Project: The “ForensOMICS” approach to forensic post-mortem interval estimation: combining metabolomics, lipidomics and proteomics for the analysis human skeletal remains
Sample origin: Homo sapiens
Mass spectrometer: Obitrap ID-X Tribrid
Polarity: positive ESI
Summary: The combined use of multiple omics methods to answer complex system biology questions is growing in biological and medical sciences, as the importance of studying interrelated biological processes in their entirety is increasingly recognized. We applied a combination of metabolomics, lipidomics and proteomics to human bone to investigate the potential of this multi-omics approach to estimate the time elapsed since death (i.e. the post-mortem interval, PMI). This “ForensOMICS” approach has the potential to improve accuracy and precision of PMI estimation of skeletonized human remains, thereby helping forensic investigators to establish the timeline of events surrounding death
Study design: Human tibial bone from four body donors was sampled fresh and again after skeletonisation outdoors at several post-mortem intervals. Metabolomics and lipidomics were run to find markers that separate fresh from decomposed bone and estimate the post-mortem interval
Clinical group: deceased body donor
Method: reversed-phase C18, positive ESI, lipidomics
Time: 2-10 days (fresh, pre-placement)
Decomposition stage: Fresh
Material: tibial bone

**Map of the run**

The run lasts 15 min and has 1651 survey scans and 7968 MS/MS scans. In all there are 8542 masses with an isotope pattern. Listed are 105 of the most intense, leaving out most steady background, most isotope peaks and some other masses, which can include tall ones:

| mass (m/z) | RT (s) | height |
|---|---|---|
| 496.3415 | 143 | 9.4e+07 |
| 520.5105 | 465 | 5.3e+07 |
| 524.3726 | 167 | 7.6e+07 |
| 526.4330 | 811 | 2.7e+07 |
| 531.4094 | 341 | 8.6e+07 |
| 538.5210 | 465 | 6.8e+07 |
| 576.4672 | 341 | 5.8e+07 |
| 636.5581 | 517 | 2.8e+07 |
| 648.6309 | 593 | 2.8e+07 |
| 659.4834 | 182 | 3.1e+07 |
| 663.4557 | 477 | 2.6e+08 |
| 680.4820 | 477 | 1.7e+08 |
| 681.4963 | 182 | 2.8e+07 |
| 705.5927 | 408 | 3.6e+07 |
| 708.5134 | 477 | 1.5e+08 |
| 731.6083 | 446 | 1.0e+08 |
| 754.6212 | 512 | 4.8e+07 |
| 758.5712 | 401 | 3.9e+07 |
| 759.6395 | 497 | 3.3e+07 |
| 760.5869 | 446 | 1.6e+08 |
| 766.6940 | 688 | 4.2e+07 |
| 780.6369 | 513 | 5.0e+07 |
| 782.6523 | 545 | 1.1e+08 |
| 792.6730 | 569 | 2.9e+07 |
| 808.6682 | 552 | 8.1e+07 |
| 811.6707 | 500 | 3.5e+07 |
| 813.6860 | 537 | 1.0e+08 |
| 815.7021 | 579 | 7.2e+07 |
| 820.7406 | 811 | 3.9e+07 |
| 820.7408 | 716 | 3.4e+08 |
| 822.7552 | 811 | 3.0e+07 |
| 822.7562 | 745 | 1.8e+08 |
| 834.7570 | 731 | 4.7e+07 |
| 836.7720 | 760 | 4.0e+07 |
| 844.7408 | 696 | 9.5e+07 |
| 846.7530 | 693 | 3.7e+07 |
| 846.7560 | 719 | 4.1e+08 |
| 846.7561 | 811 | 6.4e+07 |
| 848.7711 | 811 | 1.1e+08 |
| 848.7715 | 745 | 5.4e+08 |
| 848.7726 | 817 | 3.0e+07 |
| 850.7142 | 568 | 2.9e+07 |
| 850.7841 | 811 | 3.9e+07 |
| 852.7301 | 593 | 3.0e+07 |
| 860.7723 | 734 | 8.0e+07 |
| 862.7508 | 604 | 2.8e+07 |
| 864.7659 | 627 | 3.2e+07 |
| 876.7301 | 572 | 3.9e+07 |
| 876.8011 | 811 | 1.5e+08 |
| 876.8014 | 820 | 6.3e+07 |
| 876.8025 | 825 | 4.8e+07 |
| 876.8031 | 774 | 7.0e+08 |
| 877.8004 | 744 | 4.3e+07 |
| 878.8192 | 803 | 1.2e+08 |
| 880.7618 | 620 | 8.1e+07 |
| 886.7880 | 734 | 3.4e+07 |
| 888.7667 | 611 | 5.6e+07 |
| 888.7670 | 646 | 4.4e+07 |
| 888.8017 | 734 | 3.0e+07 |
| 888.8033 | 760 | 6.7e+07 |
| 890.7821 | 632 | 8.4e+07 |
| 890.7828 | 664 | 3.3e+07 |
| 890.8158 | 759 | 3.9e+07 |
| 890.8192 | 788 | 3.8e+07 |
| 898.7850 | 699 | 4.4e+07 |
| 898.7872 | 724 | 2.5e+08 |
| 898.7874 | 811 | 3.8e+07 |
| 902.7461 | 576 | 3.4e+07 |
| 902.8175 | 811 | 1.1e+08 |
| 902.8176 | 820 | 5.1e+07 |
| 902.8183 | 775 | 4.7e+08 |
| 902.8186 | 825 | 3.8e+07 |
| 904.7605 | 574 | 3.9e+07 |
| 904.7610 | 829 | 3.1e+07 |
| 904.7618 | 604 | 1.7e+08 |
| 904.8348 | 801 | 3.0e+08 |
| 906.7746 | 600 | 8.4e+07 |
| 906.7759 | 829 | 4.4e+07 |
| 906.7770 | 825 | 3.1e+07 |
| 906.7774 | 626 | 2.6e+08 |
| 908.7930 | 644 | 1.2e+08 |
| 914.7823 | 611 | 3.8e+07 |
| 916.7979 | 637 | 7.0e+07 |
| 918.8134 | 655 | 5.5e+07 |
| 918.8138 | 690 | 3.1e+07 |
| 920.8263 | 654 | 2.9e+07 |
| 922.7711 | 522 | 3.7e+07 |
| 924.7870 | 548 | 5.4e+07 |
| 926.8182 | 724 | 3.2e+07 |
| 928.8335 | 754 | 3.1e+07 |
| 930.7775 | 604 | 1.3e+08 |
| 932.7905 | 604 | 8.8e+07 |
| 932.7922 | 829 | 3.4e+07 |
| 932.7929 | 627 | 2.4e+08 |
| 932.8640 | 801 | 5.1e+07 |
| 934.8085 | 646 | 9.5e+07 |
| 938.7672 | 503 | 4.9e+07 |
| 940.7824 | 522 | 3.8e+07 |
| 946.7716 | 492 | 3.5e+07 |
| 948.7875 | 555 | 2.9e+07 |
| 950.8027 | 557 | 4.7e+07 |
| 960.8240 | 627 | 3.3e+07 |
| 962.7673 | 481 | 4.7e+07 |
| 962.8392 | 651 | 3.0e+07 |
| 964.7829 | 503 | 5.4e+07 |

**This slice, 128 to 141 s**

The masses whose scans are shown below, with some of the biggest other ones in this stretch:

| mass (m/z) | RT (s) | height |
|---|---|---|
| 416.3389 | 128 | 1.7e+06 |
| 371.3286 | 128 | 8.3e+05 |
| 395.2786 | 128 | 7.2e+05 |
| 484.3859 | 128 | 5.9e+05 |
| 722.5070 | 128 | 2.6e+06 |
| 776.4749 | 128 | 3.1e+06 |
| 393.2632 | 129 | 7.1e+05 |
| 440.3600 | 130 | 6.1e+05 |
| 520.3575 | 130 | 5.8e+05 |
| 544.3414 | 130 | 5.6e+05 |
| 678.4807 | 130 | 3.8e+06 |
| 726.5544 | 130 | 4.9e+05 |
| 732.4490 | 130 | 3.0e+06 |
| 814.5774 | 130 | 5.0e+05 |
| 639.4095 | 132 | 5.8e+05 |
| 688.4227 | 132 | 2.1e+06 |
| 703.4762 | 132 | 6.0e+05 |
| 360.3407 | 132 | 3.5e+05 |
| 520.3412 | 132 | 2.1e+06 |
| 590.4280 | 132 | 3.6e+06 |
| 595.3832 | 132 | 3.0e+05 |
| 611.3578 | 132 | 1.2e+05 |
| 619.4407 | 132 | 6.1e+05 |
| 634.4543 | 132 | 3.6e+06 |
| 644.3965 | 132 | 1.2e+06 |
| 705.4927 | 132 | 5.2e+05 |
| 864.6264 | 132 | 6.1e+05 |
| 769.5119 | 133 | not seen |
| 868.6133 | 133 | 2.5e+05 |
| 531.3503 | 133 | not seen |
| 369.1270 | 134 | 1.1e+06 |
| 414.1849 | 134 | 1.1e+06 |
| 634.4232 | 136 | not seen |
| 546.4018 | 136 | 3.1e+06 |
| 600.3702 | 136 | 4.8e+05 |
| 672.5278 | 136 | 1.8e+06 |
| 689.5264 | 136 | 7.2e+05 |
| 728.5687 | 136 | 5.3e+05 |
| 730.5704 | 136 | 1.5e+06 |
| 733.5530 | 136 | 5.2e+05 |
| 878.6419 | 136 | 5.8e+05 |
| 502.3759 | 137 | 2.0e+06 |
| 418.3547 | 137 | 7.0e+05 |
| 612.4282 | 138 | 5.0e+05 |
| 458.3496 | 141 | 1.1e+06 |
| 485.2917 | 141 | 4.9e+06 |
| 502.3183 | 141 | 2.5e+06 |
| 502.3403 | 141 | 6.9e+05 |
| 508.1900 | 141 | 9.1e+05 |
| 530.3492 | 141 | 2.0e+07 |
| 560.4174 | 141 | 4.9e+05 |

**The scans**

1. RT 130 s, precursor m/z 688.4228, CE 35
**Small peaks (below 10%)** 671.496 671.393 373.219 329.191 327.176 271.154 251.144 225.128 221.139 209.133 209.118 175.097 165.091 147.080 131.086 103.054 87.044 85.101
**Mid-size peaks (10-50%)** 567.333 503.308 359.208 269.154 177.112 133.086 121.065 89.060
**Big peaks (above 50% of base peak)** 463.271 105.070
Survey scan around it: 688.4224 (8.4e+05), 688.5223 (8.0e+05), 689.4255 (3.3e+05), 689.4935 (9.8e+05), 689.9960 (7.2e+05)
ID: By mass alone: 133.086 C6H13O3+, 121.065 C8H9O+, 105.070 C8H9+, 89.060 C4H9O2+, 87.044 C4H7O2+. Possible markers: 133.086 (polyethylene glycol unit), 89.060 (polyethylene glycol unit).

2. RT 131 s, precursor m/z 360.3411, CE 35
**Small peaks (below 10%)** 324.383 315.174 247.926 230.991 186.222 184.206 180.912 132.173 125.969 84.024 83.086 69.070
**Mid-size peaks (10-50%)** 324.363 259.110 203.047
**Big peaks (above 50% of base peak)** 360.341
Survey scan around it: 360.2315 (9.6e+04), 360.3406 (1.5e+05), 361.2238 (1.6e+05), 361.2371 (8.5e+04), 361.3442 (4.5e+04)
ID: Losses from the precursor: HCl to 324.363. By mass alone: 83.086 C6H11+, 69.070 C5H9+.

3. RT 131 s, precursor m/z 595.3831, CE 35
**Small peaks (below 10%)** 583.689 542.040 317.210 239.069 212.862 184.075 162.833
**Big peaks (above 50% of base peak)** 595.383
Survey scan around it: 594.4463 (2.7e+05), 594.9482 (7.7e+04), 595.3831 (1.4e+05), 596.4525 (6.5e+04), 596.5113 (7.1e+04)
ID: Ion formula C31H56NaO9+; adduct and structure open. Another ion of the same compound would help confirm this.

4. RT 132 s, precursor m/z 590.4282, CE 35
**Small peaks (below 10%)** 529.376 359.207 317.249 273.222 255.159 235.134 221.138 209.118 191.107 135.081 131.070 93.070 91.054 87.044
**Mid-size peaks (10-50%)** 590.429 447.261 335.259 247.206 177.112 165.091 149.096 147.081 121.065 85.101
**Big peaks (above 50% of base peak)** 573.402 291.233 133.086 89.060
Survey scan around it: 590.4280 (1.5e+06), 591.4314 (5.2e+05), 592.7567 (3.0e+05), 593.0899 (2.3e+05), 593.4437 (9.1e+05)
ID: Appears at about the same time as scan 3, and the two masses fit one molecule, C31H56O9, as [M+Na]+ there and [M+NH4]+ here. Tentatively CCCCCCCCCc1ccc(OCCOCCOCCOCCOCCOCCOCCOCCO)cc1 or a related isomer (C31H56O9, [M+NH4]+). Class: Phenol ethers.
Peak assignments:
85.101 = C6H13+
87.044 = C4H7O2+
91.054 = C7H7+
93.070 = C7H9+
121.065 = C8H9O+
131.070 = C6H11O3+
135.081 = C9H11O+
147.081 = C10H11O+
149.096 = C10H13O+
165.091 = C10H13O2+
191.107 = C12H15O2+
209.118 = C12H17O3+
247.206 = C17H27O+
255.159 = C14H23O4+
273.222 = C19H29O+
291.233 = C19H31O2+
317.249 = C21H33O2+
359.207 = C18H31O7+
447.261 = C22H39O9+
573.402 = C31H57O9+ (loss of NH3)
590.429 = precursor
Ranked candidates for C31H56O9 [M+NH4]+:
CCCCCCCCCc1ccc(OCCOCCOCCOCCOCCOCCOCCOCCO)cc1: 30%
CCCCCCC(C)(C)c1ccc(OCCOCCOCCOCCOCCOCCOCCOCCO)cc1: 20%
other: 50%

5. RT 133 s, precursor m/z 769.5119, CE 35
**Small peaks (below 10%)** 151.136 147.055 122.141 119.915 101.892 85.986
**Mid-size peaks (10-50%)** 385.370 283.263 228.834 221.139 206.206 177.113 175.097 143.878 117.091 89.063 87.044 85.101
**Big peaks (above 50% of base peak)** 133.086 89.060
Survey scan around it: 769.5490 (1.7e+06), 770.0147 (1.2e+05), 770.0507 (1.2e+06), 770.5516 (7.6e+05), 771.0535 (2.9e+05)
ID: By mass alone: 133.086 C6H13O3+, 117.091 C6H13O2+, 89.060 C4H9O2+, 87.044 C4H7O2+, 85.101 C6H13+. Possible markers: 133.086 (polyethylene glycol unit), 89.060 (polyethylene glycol unit).

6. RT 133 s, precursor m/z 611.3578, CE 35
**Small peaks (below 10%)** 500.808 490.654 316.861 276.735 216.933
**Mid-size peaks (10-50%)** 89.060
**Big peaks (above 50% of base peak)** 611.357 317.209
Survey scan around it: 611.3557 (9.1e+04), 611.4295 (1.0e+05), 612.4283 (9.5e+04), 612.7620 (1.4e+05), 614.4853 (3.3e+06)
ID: Appears at about the same time as scan 4, and the two masses fit one molecule, C31H56O9, as [M+NH4]+ there and [M+K]+ here. The ion is then C31H56KO9+.

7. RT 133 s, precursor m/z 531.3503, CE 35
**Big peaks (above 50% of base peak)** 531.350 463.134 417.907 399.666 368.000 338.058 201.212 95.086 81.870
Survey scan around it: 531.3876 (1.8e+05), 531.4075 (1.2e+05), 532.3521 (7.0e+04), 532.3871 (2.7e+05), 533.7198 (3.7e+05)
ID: Ion formula probably C26H52NaO9+. Another ion of the same compound would help confirm this.

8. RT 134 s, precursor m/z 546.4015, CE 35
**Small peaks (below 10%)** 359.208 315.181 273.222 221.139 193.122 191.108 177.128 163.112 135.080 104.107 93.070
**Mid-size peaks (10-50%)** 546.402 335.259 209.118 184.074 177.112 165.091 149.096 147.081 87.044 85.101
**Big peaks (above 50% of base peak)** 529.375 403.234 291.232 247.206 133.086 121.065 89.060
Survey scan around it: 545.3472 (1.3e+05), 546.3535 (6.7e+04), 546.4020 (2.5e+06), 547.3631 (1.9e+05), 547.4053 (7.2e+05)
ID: Tentatively CCCCCCCCCc1ccc(OCCOCCOCCOCCOCCOCCOCCO)cc1 or a related isomer (C29H52O8, [M+NH4]+). Class: Benzene and substituted derivatives.
Peak assignments:
85.101 = C6H13+
87.044 = C4H7O2+
93.070 = C7H9+
121.065 = C8H9O+
135.080 = C9H11O+
147.081 = C10H11O+
149.096 = C10H13O+
163.112 = C11H15O+
165.091 = C10H13O2+
177.128 = C12H17O+
191.108 = C12H15O2+
193.122 = C12H17O2+
209.118 = C12H17O3+
247.206 = C17H27O+
273.222 = C19H29O+
291.232 = C19H31O2+
315.181 = C16H27O6+
403.234 = C20H35O8+
529.375 = C29H53O8+ (loss of NH3)
546.402 = precursor
Ranked candidates for C29H52O8 [M+NH4]+:
CCCCCCCCCc1ccc(OCCOCCOCCOCCOCCOCCOCCO)cc1: 22%
CCCCCCC(C)(C)c1ccc(OCCOCCOCCOCCOCCOCCOCCO)cc1: 18%
other: 60%

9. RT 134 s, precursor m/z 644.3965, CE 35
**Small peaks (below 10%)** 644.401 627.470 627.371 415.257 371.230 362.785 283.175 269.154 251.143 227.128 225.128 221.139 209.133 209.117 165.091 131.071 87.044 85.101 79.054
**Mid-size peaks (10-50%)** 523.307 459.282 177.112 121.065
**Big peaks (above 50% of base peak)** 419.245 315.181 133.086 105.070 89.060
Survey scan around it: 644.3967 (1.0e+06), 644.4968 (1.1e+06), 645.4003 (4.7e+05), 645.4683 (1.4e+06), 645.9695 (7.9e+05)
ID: By mass alone: 133.086 C6H13O3+, 121.065 C8H9O+, 105.070 C8H9+, 89.060 C4H9O2+, 87.044 C4H7O2+. Possible markers: 133.086 (polyethylene glycol unit), 89.060 (polyethylene glycol unit). The spectrum may be mixed.

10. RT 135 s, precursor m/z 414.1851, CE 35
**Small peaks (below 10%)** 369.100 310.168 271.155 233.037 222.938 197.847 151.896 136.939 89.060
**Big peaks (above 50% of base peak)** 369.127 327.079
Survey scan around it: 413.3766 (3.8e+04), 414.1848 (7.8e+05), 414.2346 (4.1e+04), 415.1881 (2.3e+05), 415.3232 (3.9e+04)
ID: Losses from the precursor: C2H7N to 369.127. Formula candidates: C22H28N3O3S+ 0.67. The first would be C22H27N3O3S as [M+H]+. Assuming C22H28N3O3S+: fragment formulas: 369.127 C20H21N2O3S+, 327.079 C17H15N2O3S+, 233.037 C11H9N2O2S+.

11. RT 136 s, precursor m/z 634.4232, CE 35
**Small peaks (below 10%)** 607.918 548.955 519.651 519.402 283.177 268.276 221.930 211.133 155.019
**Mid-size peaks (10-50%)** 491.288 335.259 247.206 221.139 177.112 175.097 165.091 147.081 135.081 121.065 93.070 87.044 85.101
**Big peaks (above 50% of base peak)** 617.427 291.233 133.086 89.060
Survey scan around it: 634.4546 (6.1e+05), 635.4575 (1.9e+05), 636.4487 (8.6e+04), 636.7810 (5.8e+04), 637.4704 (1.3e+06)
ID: By mass alone: 165.091 C10H13O2+, 135.081 C9H11O+, 133.086 C6H13O3+, 121.065 C8H9O+, 93.070 C7H9+, 89.060 C4H9O2+, 87.044 C4H7O2+, 85.101 C6H13+. Possible markers: 133.086 (polyethylene glycol unit), 89.060 (polyethylene glycol unit).

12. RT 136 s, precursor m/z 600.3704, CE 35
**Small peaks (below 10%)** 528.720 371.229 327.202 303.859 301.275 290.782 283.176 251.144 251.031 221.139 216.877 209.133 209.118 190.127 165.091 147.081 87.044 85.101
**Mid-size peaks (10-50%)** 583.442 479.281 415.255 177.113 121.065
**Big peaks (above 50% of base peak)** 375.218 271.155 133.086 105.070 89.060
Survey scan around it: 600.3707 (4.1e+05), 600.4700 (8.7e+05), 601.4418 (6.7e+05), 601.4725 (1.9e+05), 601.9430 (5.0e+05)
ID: By mass alone: 133.086 C6H13O3+, 121.065 C8H9O+, 105.070 C8H9+, 89.060 C4H9O2+, 87.044 C4H7O2+, 85.101 C6H13+. Possible markers: 133.086 (polyethylene glycol unit), 89.060 (polyethylene glycol unit). The spectrum may be mixed.

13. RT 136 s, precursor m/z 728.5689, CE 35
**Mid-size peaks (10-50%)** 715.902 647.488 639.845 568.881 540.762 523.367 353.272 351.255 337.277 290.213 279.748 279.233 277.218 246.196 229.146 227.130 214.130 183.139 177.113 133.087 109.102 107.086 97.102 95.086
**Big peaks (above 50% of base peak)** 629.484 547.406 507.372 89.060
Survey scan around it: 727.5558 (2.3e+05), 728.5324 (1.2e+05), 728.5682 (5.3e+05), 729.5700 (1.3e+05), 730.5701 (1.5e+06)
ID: Ion formula probably C41H78NO9+.

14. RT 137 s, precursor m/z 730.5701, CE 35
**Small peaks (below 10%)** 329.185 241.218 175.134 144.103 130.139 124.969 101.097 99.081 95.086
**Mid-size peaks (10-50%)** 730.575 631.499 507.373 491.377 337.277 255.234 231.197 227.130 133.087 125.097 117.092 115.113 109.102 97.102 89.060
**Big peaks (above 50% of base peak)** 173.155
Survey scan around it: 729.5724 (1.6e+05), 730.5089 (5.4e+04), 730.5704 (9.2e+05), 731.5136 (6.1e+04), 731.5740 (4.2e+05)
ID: Ion formula probably C37H80NO12+. A better scan would help confirm this.
Peak assignments:
89.060 = C4H9O2+
95.086 = C7H11+
97.102 = C7H13+
99.081 = C6H11O+
101.097 = C6H13O+
109.102 = C8H13+
115.113 = C7H15O+
117.092 = C6H13O2+
125.097 = C8H13O+
133.087 = C6H13O3+
175.134 = C9H19O3+
227.130 = C15H17NO+•
337.277 = C24H35N+•
730.575 = precursor

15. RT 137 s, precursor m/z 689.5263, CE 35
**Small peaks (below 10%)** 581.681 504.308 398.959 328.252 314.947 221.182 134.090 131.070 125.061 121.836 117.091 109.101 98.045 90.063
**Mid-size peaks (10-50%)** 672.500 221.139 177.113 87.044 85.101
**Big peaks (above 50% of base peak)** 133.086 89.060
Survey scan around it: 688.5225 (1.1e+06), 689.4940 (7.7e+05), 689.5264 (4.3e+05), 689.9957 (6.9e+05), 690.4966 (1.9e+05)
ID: By mass alone: 133.086 C6H13O3+, 131.070 C6H11O3+, 117.091 C6H13O2+, 89.060 C4H9O2+, 87.044 C4H7O2+, 85.101 C6H13+. Possible markers: 133.086 (polyethylene glycol unit), 89.060 (polyethylene glycol unit). The spectrum may be mixed.

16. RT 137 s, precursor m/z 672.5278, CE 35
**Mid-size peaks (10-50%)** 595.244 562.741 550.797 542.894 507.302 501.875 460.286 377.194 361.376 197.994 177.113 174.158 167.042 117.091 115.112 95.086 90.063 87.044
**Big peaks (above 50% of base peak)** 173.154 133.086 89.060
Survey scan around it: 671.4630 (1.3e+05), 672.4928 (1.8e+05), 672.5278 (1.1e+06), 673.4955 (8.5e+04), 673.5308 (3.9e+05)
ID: Likely formula C34H70O11 ([M+NH4]+, ion C34H74NO11+).
Peak assignments:
87.044 = C4H7O2+
89.060 = C4H9O2+
95.086 = C7H11+
115.112 = C7H15O+
117.091 = C6H13O2+
133.086 = C6H13O3+
173.154 = C10H21O2+
177.113 = C8H17O4+
Ranked candidates for C34H70O11 [M+NH4]+:
CCCCCCCCCCCCCCOCCOCCOCCOCCOCCOCCOCCOCCOCCOCCO: 18%
other: 82%

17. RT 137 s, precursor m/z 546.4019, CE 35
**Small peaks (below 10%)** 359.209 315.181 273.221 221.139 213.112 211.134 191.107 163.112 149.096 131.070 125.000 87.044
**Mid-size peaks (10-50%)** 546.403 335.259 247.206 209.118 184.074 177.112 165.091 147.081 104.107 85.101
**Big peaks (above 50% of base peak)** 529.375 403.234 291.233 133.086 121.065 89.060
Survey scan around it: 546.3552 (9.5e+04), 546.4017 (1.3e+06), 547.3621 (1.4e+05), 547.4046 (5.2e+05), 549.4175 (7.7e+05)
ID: Precursor ion composition C29H56NO8+; no structure assigned.
Peak assignments:
85.101 = C6H13+
87.044 = C4H7O2+
121.065 = C8H9O+
131.070 = C6H11O3+
147.081 = C10H11O+
149.096 = C10H13O+
163.112 = C11H15O+
165.091 = C10H13O2+
191.107 = C12H15O2+
209.118 = C12H17O3+
211.134 = C12H19O3+
213.112 = C11H17O4+
247.206 = C17H27O+
273.221 = C19H29O+
291.233 = C19H31O2+
315.181 = C16H27O6+
403.234 = C20H35O8+
529.375 = C29H53O8+ (loss of NH3)
546.403 = precursor

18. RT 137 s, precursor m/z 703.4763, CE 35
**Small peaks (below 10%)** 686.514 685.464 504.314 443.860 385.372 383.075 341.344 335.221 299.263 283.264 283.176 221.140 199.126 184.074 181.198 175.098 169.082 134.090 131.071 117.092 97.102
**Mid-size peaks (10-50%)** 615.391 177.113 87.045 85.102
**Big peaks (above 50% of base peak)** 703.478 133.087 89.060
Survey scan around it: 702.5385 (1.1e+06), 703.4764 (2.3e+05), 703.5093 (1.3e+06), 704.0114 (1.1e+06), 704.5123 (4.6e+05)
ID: Ion formula probably C36H72KO10+. Another ion of the same compound would help confirm this. The spectrum may be mixed.
Peak assignments:
85.102 = C6H13+
87.045 = C4H7O2+
97.102 = C7H13+
117.092 = C6H13O2+
283.176 = C12H27O7+
283.264 = C18H35O2+
335.221 = C20H31O4+
685.464 = C36H70KO9+ (loss of H2O)
703.478 = precursor

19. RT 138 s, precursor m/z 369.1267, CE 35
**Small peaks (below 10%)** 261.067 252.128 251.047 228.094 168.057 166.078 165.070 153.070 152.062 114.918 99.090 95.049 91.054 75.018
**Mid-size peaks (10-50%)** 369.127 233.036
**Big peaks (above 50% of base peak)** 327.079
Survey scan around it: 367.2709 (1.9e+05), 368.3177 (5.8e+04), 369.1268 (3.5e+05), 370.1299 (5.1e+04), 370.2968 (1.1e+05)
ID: Ion formula C21H22O4P+; adduct and structure open. Class: Organic phosphoric acids and derivatives.
Peak assignments:
91.054 = C7H7+
95.049 = C6H7O+
153.070 = C12H9+
233.036 = C12H10O3P+
251.047 = C12H12O4P+
261.067 = C14H14O3P+
327.079 = C18H16O4P+ (loss of C3H6)
369.127 = precursor

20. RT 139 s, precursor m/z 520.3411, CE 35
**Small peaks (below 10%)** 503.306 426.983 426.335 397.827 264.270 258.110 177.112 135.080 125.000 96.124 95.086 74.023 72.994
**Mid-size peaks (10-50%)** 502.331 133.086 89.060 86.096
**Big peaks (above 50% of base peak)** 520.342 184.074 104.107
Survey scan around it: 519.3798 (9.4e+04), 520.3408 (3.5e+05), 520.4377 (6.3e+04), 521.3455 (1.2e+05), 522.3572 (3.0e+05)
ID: LPC 18:2, C26H50NO7P, [M+H]+; lysophosphatidylcholine by its class-specific fragments.
Peak assignments:
86.096 = C5H12N+
104.107 = C5H14NO+
125.000 = C2H6O4P+
135.080 = C9H11O+
184.074 = C5H15NO4P+
502.331 = C26H49NO6P+ (loss of H2O)
520.342 = precursor

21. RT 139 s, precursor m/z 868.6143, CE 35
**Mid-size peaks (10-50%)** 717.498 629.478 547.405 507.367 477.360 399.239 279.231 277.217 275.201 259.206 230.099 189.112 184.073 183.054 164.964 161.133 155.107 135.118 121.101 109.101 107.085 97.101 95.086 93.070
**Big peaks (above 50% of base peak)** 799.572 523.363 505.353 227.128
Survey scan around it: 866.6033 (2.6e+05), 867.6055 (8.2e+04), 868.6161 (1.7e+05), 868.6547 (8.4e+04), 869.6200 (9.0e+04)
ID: By mass alone: 161.133 C12H17+, 155.107 C9H15O2+, 109.101 C8H13+, 107.085 C8H11+, 97.101 C7H13+, 95.086 C7H11+, 93.070 C7H9+.

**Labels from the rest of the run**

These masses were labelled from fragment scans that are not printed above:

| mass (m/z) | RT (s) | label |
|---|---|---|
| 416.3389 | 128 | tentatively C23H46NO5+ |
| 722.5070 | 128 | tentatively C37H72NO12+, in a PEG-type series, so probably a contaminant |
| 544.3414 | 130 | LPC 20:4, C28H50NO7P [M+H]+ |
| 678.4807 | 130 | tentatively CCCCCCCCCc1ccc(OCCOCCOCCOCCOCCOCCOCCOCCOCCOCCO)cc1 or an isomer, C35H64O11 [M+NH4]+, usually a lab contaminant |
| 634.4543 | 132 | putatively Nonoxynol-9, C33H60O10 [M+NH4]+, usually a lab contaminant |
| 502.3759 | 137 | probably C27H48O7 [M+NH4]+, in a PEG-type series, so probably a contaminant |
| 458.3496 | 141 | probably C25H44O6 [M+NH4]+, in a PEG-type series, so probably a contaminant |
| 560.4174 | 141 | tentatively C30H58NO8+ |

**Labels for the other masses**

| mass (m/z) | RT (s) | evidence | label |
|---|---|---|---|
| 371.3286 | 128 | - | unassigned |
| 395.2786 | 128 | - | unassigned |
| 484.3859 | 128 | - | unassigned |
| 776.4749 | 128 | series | probably a PEG-type polymer or detergent, in a series 44.026 Da apart in neutral mass |
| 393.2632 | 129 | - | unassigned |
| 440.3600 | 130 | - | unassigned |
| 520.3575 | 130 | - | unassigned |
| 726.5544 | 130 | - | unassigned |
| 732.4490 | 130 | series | probably a PEG-type polymer or detergent, in a series 44.026 Da apart in neutral mass |
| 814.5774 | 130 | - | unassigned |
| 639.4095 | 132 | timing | probably [M+Na]+ of the molecule that gives 634.4543 (putatively Nonoxynol-9), usually a lab contaminant |
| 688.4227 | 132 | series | probably a PEG-type polymer or detergent, in a series 44.026 Da apart in neutral mass |
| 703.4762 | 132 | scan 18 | tentatively C36H72KO10+ (the spectrum may be mixed) |
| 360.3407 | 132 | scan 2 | unassigned |
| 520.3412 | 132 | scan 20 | LPC 18:2, C26H50NO7P [M+H]+ |
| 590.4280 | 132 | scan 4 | tentatively CCCCCCCCCc1ccc(OCCOCCOCCOCCOCCOCCOCCOCCO)cc1 or an isomer, C31H56O9 [M+NH4]+, usually a lab contaminant |
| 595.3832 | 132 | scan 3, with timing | probably [M+Na]+ of the molecule that gives 590.4280 (tentatively CCCCCCCCCc1ccc(OCCOCCOCCOCCOCCOCCOCCOCCO)cc1 or an isomer), usually a lab contaminant |
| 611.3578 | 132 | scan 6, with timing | probably [M+K]+ of the molecule that gives 590.4280 (tentatively CCCCCCCCCc1ccc(OCCOCCOCCOCCOCCOCCOCCOCCO)cc1 or an isomer), usually a lab contaminant |
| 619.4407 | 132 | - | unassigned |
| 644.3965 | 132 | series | probably a PEG-type polymer or detergent, in a series 44.026 Da apart in neutral mass |
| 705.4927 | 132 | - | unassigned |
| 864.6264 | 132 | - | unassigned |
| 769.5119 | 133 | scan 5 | unassigned |
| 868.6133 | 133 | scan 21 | unassigned |
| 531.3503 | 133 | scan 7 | tentatively C26H52NaO9+ (not in the survey scan, so doubtful) |
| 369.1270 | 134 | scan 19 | C21H22O4P+ |
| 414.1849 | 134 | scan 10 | unassigned |
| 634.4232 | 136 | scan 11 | unassigned |
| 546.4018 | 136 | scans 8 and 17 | tentatively CCCCCCCCCc1ccc(OCCOCCOCCOCCOCCOCCOCCO)cc1 or an isomer, C29H52O8 [M+NH4]+, usually a lab contaminant |
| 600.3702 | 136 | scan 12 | unassigned |
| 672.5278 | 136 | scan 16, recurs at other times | probably C34H70O11 [M+NH4]+ (perhaps background, or a peak's tail) |
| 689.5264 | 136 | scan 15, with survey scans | probably an isotope peak of 688.5226 |
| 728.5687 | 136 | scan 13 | tentatively C41H78NO9+ |
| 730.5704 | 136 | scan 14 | tentatively C37H80NO12+ |
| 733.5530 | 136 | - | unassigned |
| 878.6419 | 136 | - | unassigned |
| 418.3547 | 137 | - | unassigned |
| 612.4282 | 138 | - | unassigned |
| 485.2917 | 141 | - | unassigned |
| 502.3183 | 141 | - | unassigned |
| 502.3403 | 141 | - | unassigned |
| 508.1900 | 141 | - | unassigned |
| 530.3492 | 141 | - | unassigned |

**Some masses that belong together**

- At 132 s, 2 masses probably come from one molecule, putatively Nonoxynol-9 (C33H60O10), usually a lab contaminant: 634.4543 [M+NH4]+ and 639.4095 [M+Na]+.
- At 132 s, 3 masses probably come from one molecule, tentatively CCCCCCCCCc1ccc(OCCOCCOCCOCCOCCOCCOCCOCCO)cc1 or an isomer (C31H56O9), usually a lab contaminant: 590.4280 [M+NH4]+, 595.3832 [M+Na]+ and 611.3578 [M+K]+.